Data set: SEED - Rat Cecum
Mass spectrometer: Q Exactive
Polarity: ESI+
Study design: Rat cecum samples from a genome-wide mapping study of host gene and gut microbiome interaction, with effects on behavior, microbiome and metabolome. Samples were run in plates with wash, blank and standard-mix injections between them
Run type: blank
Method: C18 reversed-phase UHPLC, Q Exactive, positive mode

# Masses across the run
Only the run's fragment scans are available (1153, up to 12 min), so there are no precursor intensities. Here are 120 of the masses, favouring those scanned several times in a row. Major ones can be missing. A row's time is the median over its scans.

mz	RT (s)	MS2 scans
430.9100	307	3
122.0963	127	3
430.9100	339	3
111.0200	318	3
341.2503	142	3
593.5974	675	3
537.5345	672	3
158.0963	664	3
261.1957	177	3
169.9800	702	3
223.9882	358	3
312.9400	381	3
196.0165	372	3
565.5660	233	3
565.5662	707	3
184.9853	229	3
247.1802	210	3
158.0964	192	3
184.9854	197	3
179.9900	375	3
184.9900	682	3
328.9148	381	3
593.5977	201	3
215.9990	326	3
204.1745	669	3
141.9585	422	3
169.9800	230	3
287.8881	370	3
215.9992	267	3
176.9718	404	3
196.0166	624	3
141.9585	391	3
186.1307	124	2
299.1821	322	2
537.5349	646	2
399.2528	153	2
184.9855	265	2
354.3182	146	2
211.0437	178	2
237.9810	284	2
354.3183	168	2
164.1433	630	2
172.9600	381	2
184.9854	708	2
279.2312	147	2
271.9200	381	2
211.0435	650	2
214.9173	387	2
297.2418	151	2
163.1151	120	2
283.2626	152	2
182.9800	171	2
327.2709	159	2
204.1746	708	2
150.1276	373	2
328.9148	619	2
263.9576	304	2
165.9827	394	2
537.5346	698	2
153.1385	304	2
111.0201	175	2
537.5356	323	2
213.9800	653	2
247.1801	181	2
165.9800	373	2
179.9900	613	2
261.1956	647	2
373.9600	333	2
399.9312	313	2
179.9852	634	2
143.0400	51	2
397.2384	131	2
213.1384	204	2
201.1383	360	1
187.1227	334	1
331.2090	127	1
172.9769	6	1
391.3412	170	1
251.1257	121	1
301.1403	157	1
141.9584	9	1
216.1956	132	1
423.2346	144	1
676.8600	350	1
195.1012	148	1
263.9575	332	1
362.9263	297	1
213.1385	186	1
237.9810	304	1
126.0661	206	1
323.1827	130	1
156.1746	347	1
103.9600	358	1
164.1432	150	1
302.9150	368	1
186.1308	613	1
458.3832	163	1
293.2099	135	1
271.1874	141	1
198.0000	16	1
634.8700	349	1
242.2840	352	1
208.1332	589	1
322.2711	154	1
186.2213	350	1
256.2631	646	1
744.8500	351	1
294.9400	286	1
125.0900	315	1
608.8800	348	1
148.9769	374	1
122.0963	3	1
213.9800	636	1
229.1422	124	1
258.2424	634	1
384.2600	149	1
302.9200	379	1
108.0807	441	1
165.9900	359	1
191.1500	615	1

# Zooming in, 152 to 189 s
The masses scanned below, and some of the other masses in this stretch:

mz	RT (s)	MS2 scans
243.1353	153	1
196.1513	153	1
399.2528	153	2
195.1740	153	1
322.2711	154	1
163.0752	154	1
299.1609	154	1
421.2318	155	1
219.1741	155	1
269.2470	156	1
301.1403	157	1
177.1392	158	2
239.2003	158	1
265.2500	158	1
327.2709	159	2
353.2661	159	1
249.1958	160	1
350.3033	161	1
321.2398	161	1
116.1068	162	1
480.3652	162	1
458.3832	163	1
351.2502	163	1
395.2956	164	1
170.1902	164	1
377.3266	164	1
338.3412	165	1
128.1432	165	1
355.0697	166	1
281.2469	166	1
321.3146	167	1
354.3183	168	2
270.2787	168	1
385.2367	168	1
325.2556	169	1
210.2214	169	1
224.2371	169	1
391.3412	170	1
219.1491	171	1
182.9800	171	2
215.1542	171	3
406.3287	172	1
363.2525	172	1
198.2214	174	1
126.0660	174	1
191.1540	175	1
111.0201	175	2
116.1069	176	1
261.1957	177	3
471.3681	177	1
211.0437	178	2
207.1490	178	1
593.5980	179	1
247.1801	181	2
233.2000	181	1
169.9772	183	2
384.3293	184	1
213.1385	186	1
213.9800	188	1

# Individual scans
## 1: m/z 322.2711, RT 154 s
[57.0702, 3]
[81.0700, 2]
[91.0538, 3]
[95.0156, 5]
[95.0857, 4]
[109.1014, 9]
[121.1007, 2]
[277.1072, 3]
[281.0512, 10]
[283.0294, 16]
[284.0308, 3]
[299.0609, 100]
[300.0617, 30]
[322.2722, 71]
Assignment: Likely siloxane background ion. Confidence 0.95.

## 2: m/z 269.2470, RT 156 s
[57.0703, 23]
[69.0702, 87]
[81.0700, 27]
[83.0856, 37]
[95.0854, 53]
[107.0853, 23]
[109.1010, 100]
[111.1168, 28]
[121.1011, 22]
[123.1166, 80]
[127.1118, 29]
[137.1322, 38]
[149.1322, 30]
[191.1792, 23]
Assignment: C17H33O2+; most likely C17H32O2 as [M+H]+. No structure assigned. Confidence 0.86.
Chance of each structure for C17H32O2 [M+H]+:
  CC(O)CC1C(C)(O)CCC2C(C)(C)CCCC21C (16%)
  other (84%)
Peak assignments:
  m/z 191.1792 C14H23+
  m/z 137.1322 C10H17+ loss of C7H16O2
  m/z 127.1118 C8H15O+ loss of C9H18O
  m/z 123.1166 C9H15+ loss of C8H18O2
  m/z 121.1011 C9H13+
  m/z 111.1168 C8H15+ loss of C9H18O2
  m/z 109.1010 C8H13+ loss of C9H20O2
  m/z 107.0853 C8H11+
  m/z 95.0854 C7H11+ loss of C10H22O2
  m/z 83.0856 C6H11+ loss of C11H22O2
  m/z 81.0700 C6H9+ loss of C11H24O2
  m/z 69.0702 C5H9+
  m/z 57.0703 C4H9+

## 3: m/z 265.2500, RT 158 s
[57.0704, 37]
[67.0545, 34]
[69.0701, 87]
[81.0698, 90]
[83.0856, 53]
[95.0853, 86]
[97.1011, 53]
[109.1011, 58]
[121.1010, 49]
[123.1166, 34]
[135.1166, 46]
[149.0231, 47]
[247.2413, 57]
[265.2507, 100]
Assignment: Formula candidates: C16H34NaO+ 0.23.

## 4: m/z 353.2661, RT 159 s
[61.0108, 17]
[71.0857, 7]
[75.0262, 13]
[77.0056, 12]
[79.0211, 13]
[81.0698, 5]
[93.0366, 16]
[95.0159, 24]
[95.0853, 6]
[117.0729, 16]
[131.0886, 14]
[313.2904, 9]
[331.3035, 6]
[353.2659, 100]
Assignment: Unassigned.

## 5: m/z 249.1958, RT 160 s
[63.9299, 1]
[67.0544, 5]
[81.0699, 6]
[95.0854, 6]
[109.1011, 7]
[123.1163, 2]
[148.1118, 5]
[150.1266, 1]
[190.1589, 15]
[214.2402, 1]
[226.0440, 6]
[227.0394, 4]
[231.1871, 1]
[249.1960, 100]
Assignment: Ion formula probably C15H25N2O+. Confidence 0.89.
Peak assignments:
  m/z 249.1960 precursor
  m/z 190.1589 C13H20N+ loss of C2H5NO
  m/z 150.1266 C10H16N+ loss of C5H9NO
  m/z 148.1118 C10H14N+ loss of C5H11NO
  m/z 123.1163 C9H15+ loss of C6H10N2O
  m/z 109.1011 C8H13+ loss of C7H12N2O
  m/z 95.0854 C7H11+ loss of C8H14N2O
  m/z 81.0699 C6H9+ loss of C9H16N2O
  m/z 67.0544 C5H7+ loss of C10H18N2O

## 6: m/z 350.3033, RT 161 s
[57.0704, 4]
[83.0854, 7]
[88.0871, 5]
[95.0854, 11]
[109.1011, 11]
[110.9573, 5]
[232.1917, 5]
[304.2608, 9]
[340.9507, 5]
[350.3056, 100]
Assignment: Ion formula C22H40NO2+; adduct and structure open. A better scan would help confirm this. Confidence 0.90.
Peak assignments:
  m/z 350.3056 precursor
  m/z 109.1011 C8H13+
  m/z 95.0854 C7H11+
  m/z 83.0854 C6H11+
  m/z 57.0704 C4H9+

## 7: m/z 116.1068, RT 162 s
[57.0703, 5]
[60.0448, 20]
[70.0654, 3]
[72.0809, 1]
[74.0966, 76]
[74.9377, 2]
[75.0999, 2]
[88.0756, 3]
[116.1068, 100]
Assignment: Ion formula C6H14NO+; adduct and structure open. Confidence 1.00.
Peak assignments:
  m/z 116.1068 precursor
  m/z 74.0966 C4H12N+ loss of C2H2O
  m/z 60.0448 C2H6NO+ loss of C4H8
  m/z 57.0703 C4H9+ loss of C2H5NO

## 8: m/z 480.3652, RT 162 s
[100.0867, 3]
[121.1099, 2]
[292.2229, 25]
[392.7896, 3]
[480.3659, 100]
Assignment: Ion formula probably C26H51NNaO5+. Confidence 0.59.

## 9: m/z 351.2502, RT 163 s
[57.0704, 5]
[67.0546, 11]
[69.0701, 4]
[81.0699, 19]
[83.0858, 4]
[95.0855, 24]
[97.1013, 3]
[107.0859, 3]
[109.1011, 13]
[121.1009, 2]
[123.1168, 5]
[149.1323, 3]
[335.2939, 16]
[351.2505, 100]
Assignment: Ion formula C19H36NaO4+; adduct and structure open. Another ion of the same compound would help confirm this. Confidence 0.92.
Peak assignments:
  m/z 351.2505 precursor
  m/z 149.1323 C11H17+
  m/z 123.1168 C9H15+
  m/z 121.1009 C9H13+
  m/z 109.1011 C8H13+
  m/z 107.0859 C8H11+
  m/z 97.1013 C7H13+
  m/z 95.0855 C7H11+
  m/z 83.0858 C6H11+
  m/z 81.0699 C6H9+
  m/z 69.0701 C5H9+
  m/z 67.0546 C5H7+
  m/z 57.0704 C4H9+

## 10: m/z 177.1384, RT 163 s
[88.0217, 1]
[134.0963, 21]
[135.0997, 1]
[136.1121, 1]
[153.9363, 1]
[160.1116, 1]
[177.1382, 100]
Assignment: C11H17N2+; most likely C11H16N2 as [M+H]+. No structure assigned. Confidence 0.91.
Chance of each structure for C11H16N2 [M+H]+:
  1-(3-Methylphenyl)piperazine, Cc1cccc(N2CCNCC2)c1 (16%)
  1-(4-methylphenyl)piperazine, Cc1ccc(N2CCNCC2)cc1 (6%)
  other (78%)
Peak assignments:
  m/z 177.1382 precursor
  m/z 134.0963 C9H12N+ loss of C2H5N

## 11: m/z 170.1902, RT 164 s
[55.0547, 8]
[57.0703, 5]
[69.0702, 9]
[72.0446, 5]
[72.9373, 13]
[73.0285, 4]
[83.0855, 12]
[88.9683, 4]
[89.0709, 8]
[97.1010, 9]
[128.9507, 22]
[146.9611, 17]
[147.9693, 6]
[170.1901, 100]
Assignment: C11H24N+; most likely C11H23N as [M+H]+. No structure assigned.

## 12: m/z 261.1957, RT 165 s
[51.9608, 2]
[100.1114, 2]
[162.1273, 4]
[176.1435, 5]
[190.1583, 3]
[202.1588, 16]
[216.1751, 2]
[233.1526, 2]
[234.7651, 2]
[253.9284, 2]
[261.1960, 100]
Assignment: Ion formula C16H25N2O+; adduct and structure open. Confidence 0.98.
Peak assignments:
  m/z 261.1960 precursor
  m/z 216.1751 C15H22N+ loss of CH3NO
  m/z 202.1588 C14H20N+ loss of C2H5NO
  m/z 190.1583 C13H20N+ loss of C3H5NO
  m/z 176.1435 C12H18N+ loss of C4H7NO
  m/z 162.1273 C11H16N+ loss of C5H9NO
  m/z 100.1114 C6H14N+ loss of C10H11NO

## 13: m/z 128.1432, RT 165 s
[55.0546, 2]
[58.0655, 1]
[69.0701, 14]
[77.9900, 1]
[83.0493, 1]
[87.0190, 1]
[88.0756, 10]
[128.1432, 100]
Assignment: Ion formula C8H18N+; adduct and structure open. Confidence 0.97.
Peak assignments:
  m/z 128.1432 precursor
  m/z 69.0701 C5H9+ loss of C3H9N
  m/z 58.0655 C3H8N+ loss of C5H10
  m/z 55.0546 C4H7+ loss of C4H11N

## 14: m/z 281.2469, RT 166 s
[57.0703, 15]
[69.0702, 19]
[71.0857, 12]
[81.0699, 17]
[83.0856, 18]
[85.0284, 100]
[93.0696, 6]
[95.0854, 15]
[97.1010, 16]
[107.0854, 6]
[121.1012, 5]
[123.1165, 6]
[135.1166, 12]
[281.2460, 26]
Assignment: C18H33O2+; most likely C18H32O2 as [M+H]+. No structure assigned. Confidence 0.71.
Chance of each structure for C18H32O2 [M+H]+:
  CCCCCCCCCCCCC1CC(=O)C=C(C)O1 (in silico) (13%)
  5,5-dihexylcyclohexane-1,3-dione, CCCCCCC1(CCCCCC)CC(=O)CC(=O)C1 (7%)
  other (80%)
Peak assignments:
  m/z 281.2460 precursor
  m/z 135.1166 C10H15+ loss of C8H18O2
  m/z 123.1165 C9H15+ loss of C9H18O2
  m/z 121.1012 C9H13+ loss of C9H20O2
  m/z 107.0854 C8H11+ loss of C10H22O2
  m/z 97.1010 C7H13+ loss of C11H20O2
  m/z 95.0854 C7H11+ loss of C11H22O2
  m/z 93.0696 C7H9+ loss of C11H24O2
  m/z 85.0284 C4H5O2+ loss of C14H28
  m/z 83.0856 C6H11+ loss of C12H22O2
  m/z 81.0699 C6H9+
  m/z 71.0857 C5H11+
  m/z 69.0702 C5H9+
  m/z 57.0703 C4H9+

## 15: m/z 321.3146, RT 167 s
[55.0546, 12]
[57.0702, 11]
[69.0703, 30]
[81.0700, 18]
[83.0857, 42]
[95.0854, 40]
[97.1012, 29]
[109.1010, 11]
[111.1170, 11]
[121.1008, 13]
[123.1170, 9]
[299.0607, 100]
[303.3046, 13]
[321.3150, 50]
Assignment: Likely siloxane background ion. Confidence 0.95.

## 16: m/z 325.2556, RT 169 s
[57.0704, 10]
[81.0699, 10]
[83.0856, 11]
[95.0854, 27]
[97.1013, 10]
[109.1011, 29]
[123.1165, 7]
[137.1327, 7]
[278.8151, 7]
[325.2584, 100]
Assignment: Formula candidates: C20H37OS+ 0.38.

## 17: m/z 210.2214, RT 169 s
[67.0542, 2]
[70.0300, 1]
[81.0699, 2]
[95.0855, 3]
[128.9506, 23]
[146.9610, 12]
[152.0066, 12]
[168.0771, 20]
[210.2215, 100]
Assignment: Ion formula probably C14H28N+. Another ion of the same compound would help confirm this.

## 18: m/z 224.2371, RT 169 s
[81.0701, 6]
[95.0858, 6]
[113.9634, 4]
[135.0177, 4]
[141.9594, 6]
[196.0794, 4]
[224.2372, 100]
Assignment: Ion formula C15H30N+; adduct and structure open.

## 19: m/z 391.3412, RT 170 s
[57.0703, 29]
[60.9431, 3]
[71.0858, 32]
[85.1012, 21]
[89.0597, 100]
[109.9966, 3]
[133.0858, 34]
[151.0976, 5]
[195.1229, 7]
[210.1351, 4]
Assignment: Tentatively 2-[2-[2-(2-tetradecoxyethoxy)ethoxy]ethoxy]ethanol, CCCCCCCCCCCCCCOCCOCCOCCOCCO or a related isomer (C22H46O5, [M+H]+). Confidence 0.65.
Peak assignments:
  m/z 195.1229 C8H19O5+ loss of C14H28
  m/z 85.1012 C6H13+
  m/z 71.0858 C5H11+
  m/z 57.0703 C4H9+

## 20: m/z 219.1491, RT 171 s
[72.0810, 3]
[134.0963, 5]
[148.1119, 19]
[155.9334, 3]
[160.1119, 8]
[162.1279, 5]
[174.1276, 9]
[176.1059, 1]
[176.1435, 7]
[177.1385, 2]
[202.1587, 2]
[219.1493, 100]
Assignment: C13H19N2O+; most likely C13H18N2O as [M+H]+. No structure assigned. Confidence 0.84.
Peak assignments:
  m/z 219.1493 precursor
  m/z 177.1385 C11H17N2+ loss of C2H2O
  m/z 176.1435 C12H18N+ loss of HNCO
  m/z 174.1276 C12H16N+ loss of CH3NO
  m/z 162.1279 C11H16N+ loss of C2H3NO
  m/z 160.1119 C11H14N+ loss of C2H5NO
  m/z 148.1119 C10H14N+ loss of C3H5NO
  m/z 134.0963 C9H12N+ loss of C4H7NO
  m/z 72.0810 C4H10N+ loss of C9H9NO

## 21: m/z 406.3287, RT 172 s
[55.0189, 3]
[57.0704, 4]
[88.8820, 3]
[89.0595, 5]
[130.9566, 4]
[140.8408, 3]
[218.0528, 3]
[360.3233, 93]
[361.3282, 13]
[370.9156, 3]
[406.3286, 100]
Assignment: Ion formula probably C23H45NNaO3+. A better scan would help confirm this. Confidence 0.81.
Peak assignments:
  m/z 406.3286 precursor
  m/z 360.3233 C22H43NNaO+ loss of CH2O2
  m/z 57.0704 C4H9+

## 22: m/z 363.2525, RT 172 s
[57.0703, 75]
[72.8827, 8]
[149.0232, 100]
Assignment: Tentatively Diheptyl phthalate, CCCCCCCOC(=O)c1ccccc1C(=O)OCCCCCCC or a related isomer (C22H34O4, [M+H]+). Confidence 0.62.
Chance of each structure for C22H34O4 [M+H]+:
  Diheptyl phthalate, CCCCCCCOC(=O)c1ccccc1C(=O)OCCCCCCC (36%)
  Diisoheptyl phthalate, CC(C)CCCCOC(=O)c1ccccc1C(=O)OCCCCC(C)C (15%)
  other (49%)
Peak assignments:
  m/z 149.0232 C8H5O3+
  m/z 57.0703 C4H9+

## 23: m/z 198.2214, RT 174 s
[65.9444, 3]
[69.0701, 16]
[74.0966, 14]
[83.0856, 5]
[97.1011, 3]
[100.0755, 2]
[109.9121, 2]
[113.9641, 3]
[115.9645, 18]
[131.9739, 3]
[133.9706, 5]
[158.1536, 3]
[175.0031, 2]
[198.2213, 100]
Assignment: C13H28N+; most likely C13H27N as [M+H]+. No structure assigned. Confidence 0.76.
Peak assignments:
  m/z 198.2213 precursor
  m/z 97.1011 C7H13+ loss of C6H15N
  m/z 83.0856 C6H11+ loss of C7H17N
  m/z 74.0966 C4H12N+ loss of C9H16
  m/z 69.0701 C5H9+ loss of C8H19N

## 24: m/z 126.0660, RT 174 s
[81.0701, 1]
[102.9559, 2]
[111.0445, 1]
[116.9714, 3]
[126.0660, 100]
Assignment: Ion formula probably C5H8N3O+.

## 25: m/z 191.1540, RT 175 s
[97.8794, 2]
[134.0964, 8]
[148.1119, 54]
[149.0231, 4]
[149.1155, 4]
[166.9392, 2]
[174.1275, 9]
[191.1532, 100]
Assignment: C12H19N2+; most likely C12H18N2 as [M+H]+. No structure assigned. Confidence 0.89.
Peak assignments:
  m/z 191.1532 precursor
  m/z 174.1275 C12H16N+ loss of NH3
  m/z 148.1119 C10H14N+ loss of C2H5N
  m/z 134.0964 C9H12N+ loss of C3H7N

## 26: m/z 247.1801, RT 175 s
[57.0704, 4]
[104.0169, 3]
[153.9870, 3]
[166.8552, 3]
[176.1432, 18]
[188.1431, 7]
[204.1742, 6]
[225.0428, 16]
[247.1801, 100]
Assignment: Ion formula probably C15H23N2O+. Confidence 0.77.
Chance of each structure for C15H22N2O [M+H]+:
  2-amino-1-(3-benzyl-2-methylpyrrolidin-1-yl)propan-1-one, CC(N)C(=O)N1CCC(Cc2ccccc2)C1C (14%)
  N-[[2-(4-methylpiperidin-1-yl)phenyl]methyl]acetamide, CC(=O)NCc1ccccc1N1CCC(C)CC1 (3%)
  3-(4-benzylpiperidin-1-yl)propanamide, NC(=O)CCN1CCC(Cc2ccccc2)CC1 (3%)
  other (80%)
Peak assignments:
  m/z 247.1801 precursor
  m/z 204.1742 C14H22N+ loss of HNCO
  m/z 188.1431 C13H18N+ loss of C2H5NO
  m/z 176.1432 C12H18N+ loss of C3H5NO
  m/z 57.0704 C4H9+ loss of C11H14N2O

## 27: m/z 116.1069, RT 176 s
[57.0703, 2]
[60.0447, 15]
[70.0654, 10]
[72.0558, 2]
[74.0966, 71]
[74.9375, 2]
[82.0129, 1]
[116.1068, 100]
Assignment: Ion formula C6H14NO+; adduct and structure open. Confidence 1.00.
Peak assignments:
  m/z 116.1068 precursor
  m/z 74.0966 C4H12N+ loss of C2H2O
  m/z 70.0654 C4H8N+ loss of C2H6O
  m/z 60.0447 C2H6NO+ loss of C4H8

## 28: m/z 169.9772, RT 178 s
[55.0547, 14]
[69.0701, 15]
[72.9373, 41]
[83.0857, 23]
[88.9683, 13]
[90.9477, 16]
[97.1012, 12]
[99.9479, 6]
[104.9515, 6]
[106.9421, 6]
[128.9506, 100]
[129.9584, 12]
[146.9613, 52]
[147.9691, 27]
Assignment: Likely inorganic or metal-containing ion. Confidence 0.80.

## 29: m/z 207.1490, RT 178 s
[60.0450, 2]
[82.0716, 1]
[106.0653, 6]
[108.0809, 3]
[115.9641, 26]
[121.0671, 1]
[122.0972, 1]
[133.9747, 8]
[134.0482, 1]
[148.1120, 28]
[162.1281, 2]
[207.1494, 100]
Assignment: Ion formula probably C12H19N2O+. Confidence 0.57.
Peak assignments:
  m/z 207.1494 precursor
  m/z 162.1281 C11H16N+ loss of CH3NO
  m/z 148.1120 C10H14N+ loss of C2H5NO
  m/z 122.0972 C8H12N+ loss of C4H7NO
  m/z 108.0809 C7H10N+ loss of C5H9NO
  m/z 106.0653 C7H8N+ loss of C5H11NO
  m/z 60.0450 C2H6NO+ loss of C10H13N

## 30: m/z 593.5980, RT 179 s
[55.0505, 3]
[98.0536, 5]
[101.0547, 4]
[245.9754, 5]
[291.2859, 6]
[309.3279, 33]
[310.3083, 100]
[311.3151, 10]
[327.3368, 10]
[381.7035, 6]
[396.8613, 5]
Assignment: Ion formula probably C38H77N2O2+. The call may need more than this one scan.

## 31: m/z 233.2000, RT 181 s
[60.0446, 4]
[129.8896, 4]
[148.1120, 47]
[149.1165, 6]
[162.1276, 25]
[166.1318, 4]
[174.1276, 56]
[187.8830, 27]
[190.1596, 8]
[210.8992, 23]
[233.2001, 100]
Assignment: Precursor loses C3H9N to 174.1276.

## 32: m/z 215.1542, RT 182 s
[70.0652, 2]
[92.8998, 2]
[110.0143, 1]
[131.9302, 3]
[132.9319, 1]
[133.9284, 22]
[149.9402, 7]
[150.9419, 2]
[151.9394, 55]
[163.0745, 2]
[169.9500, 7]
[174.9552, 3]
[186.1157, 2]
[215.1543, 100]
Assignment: Likely inorganic or metal-containing ion. Confidence 0.80.

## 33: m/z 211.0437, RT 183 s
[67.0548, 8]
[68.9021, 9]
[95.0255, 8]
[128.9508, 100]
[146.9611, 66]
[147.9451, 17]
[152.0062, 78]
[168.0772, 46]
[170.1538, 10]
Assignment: Likely inorganic or metal-containing ion. Confidence 0.80.

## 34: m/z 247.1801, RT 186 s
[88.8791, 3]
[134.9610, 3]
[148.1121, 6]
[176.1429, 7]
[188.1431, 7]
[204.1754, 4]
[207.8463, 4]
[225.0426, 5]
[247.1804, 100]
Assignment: Ion formula C15H23N2O+; adduct and structure open. Confidence 0.93.
Peak assignments:
  m/z 247.1804 precursor
  m/z 204.1754 C14H22N+ loss of HNCO
  m/z 188.1431 C13H18N+ loss of C2H5NO
  m/z 176.1429 C12H18N+ loss of C3H5NO
  m/z 148.1121 C10H14N+ loss of C5H9NO

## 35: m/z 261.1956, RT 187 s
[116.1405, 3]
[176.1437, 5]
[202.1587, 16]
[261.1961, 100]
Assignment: C16H25N2O+; most likely C16H24N2O as [M+H]+. No structure assigned. Confidence 0.78.
Peak assignments:
  m/z 261.1961 precursor
  m/z 202.1587 C14H20N+ loss of C2H5NO
  m/z 176.1437 C12H18N+ loss of C4H7NO

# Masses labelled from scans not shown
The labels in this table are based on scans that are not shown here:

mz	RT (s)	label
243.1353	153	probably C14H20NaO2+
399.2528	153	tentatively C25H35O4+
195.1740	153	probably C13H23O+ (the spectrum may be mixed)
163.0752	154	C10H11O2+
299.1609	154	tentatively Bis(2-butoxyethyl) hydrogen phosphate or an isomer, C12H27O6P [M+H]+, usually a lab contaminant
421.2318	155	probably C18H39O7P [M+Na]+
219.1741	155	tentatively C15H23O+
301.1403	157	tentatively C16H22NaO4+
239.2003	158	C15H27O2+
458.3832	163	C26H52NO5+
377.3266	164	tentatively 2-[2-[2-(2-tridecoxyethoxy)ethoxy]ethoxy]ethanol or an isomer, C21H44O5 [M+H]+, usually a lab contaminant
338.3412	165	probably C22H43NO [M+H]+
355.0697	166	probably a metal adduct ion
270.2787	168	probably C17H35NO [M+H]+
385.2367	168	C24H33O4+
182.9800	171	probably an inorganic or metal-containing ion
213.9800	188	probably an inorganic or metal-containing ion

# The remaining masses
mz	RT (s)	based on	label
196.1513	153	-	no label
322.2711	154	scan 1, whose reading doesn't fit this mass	no label
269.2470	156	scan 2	probably C17H32O2 [M+H]+
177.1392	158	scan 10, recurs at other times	probably C11H16N2 [M+H]+ (perhaps background, or a peak's tail)
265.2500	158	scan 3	no label
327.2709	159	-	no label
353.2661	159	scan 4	no label
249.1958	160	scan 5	tentatively C15H25N2O+
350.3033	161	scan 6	probably C22H40NO2+
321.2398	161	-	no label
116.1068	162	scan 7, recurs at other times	C6H14NO+ (perhaps background, or a peak's tail)
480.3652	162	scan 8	tentatively C26H51NNaO5+
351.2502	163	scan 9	probably C19H36NaO4+
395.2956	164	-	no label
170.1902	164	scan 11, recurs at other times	probably C11H23N [M+H]+ (perhaps background, or a peak's tail)
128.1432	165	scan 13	C8H18N+
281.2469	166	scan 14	probably C18H32O2 [M+H]+
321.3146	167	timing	probably [M+H-NH3]+ of the molecule that gives 338.3412 (C22H43NO)
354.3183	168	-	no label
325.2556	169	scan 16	no label
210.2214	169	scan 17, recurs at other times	tentatively C14H28N+ (perhaps background, or a peak's tail)
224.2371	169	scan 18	probably C15H30N+
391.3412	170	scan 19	tentatively 2-[2-[2-(2-tetradecoxyethoxy)ethoxy]ethoxy]ethanol or an isomer, C22H46O5 [M+H]+, usually a lab contaminant
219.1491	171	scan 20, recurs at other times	probably C13H18N2O [M+H]+ (perhaps background, or a peak's tail)
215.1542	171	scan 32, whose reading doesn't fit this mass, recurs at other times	no label (perhaps background, or a peak's tail)
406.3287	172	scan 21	tentatively C23H45NNaO3+
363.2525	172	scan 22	tentatively Diheptyl phthalate or an isomer, C22H34O4 [M+H]+, usually a lab contaminant
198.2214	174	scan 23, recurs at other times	probably C13H27N [M+H]+ (perhaps background, or a peak's tail)
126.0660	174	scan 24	tentatively C5H8N3O+
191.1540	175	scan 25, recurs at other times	probably C12H18N2 [M+H]+ (perhaps background, or a peak's tail)
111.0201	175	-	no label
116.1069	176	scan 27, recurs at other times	C6H14NO+ (perhaps background, or a peak's tail)
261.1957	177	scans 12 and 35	probably C16H24N2O [M+H]+
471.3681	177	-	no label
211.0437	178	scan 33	probably an inorganic or metal-containing ion
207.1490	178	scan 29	tentatively C12H19N2O+
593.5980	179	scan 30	tentatively C38H77N2O2+
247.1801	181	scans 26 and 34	tentatively C15H23N2O+
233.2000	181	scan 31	no label
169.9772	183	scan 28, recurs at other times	probably an inorganic or metal-containing ion (perhaps background, or a peak's tail)
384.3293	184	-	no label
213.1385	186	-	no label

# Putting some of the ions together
- At 165 s, 2 masses probably come from one molecule, C22H43NO: 338.3412 [M+H]+ and 321.3146 [M+H-NH3]+.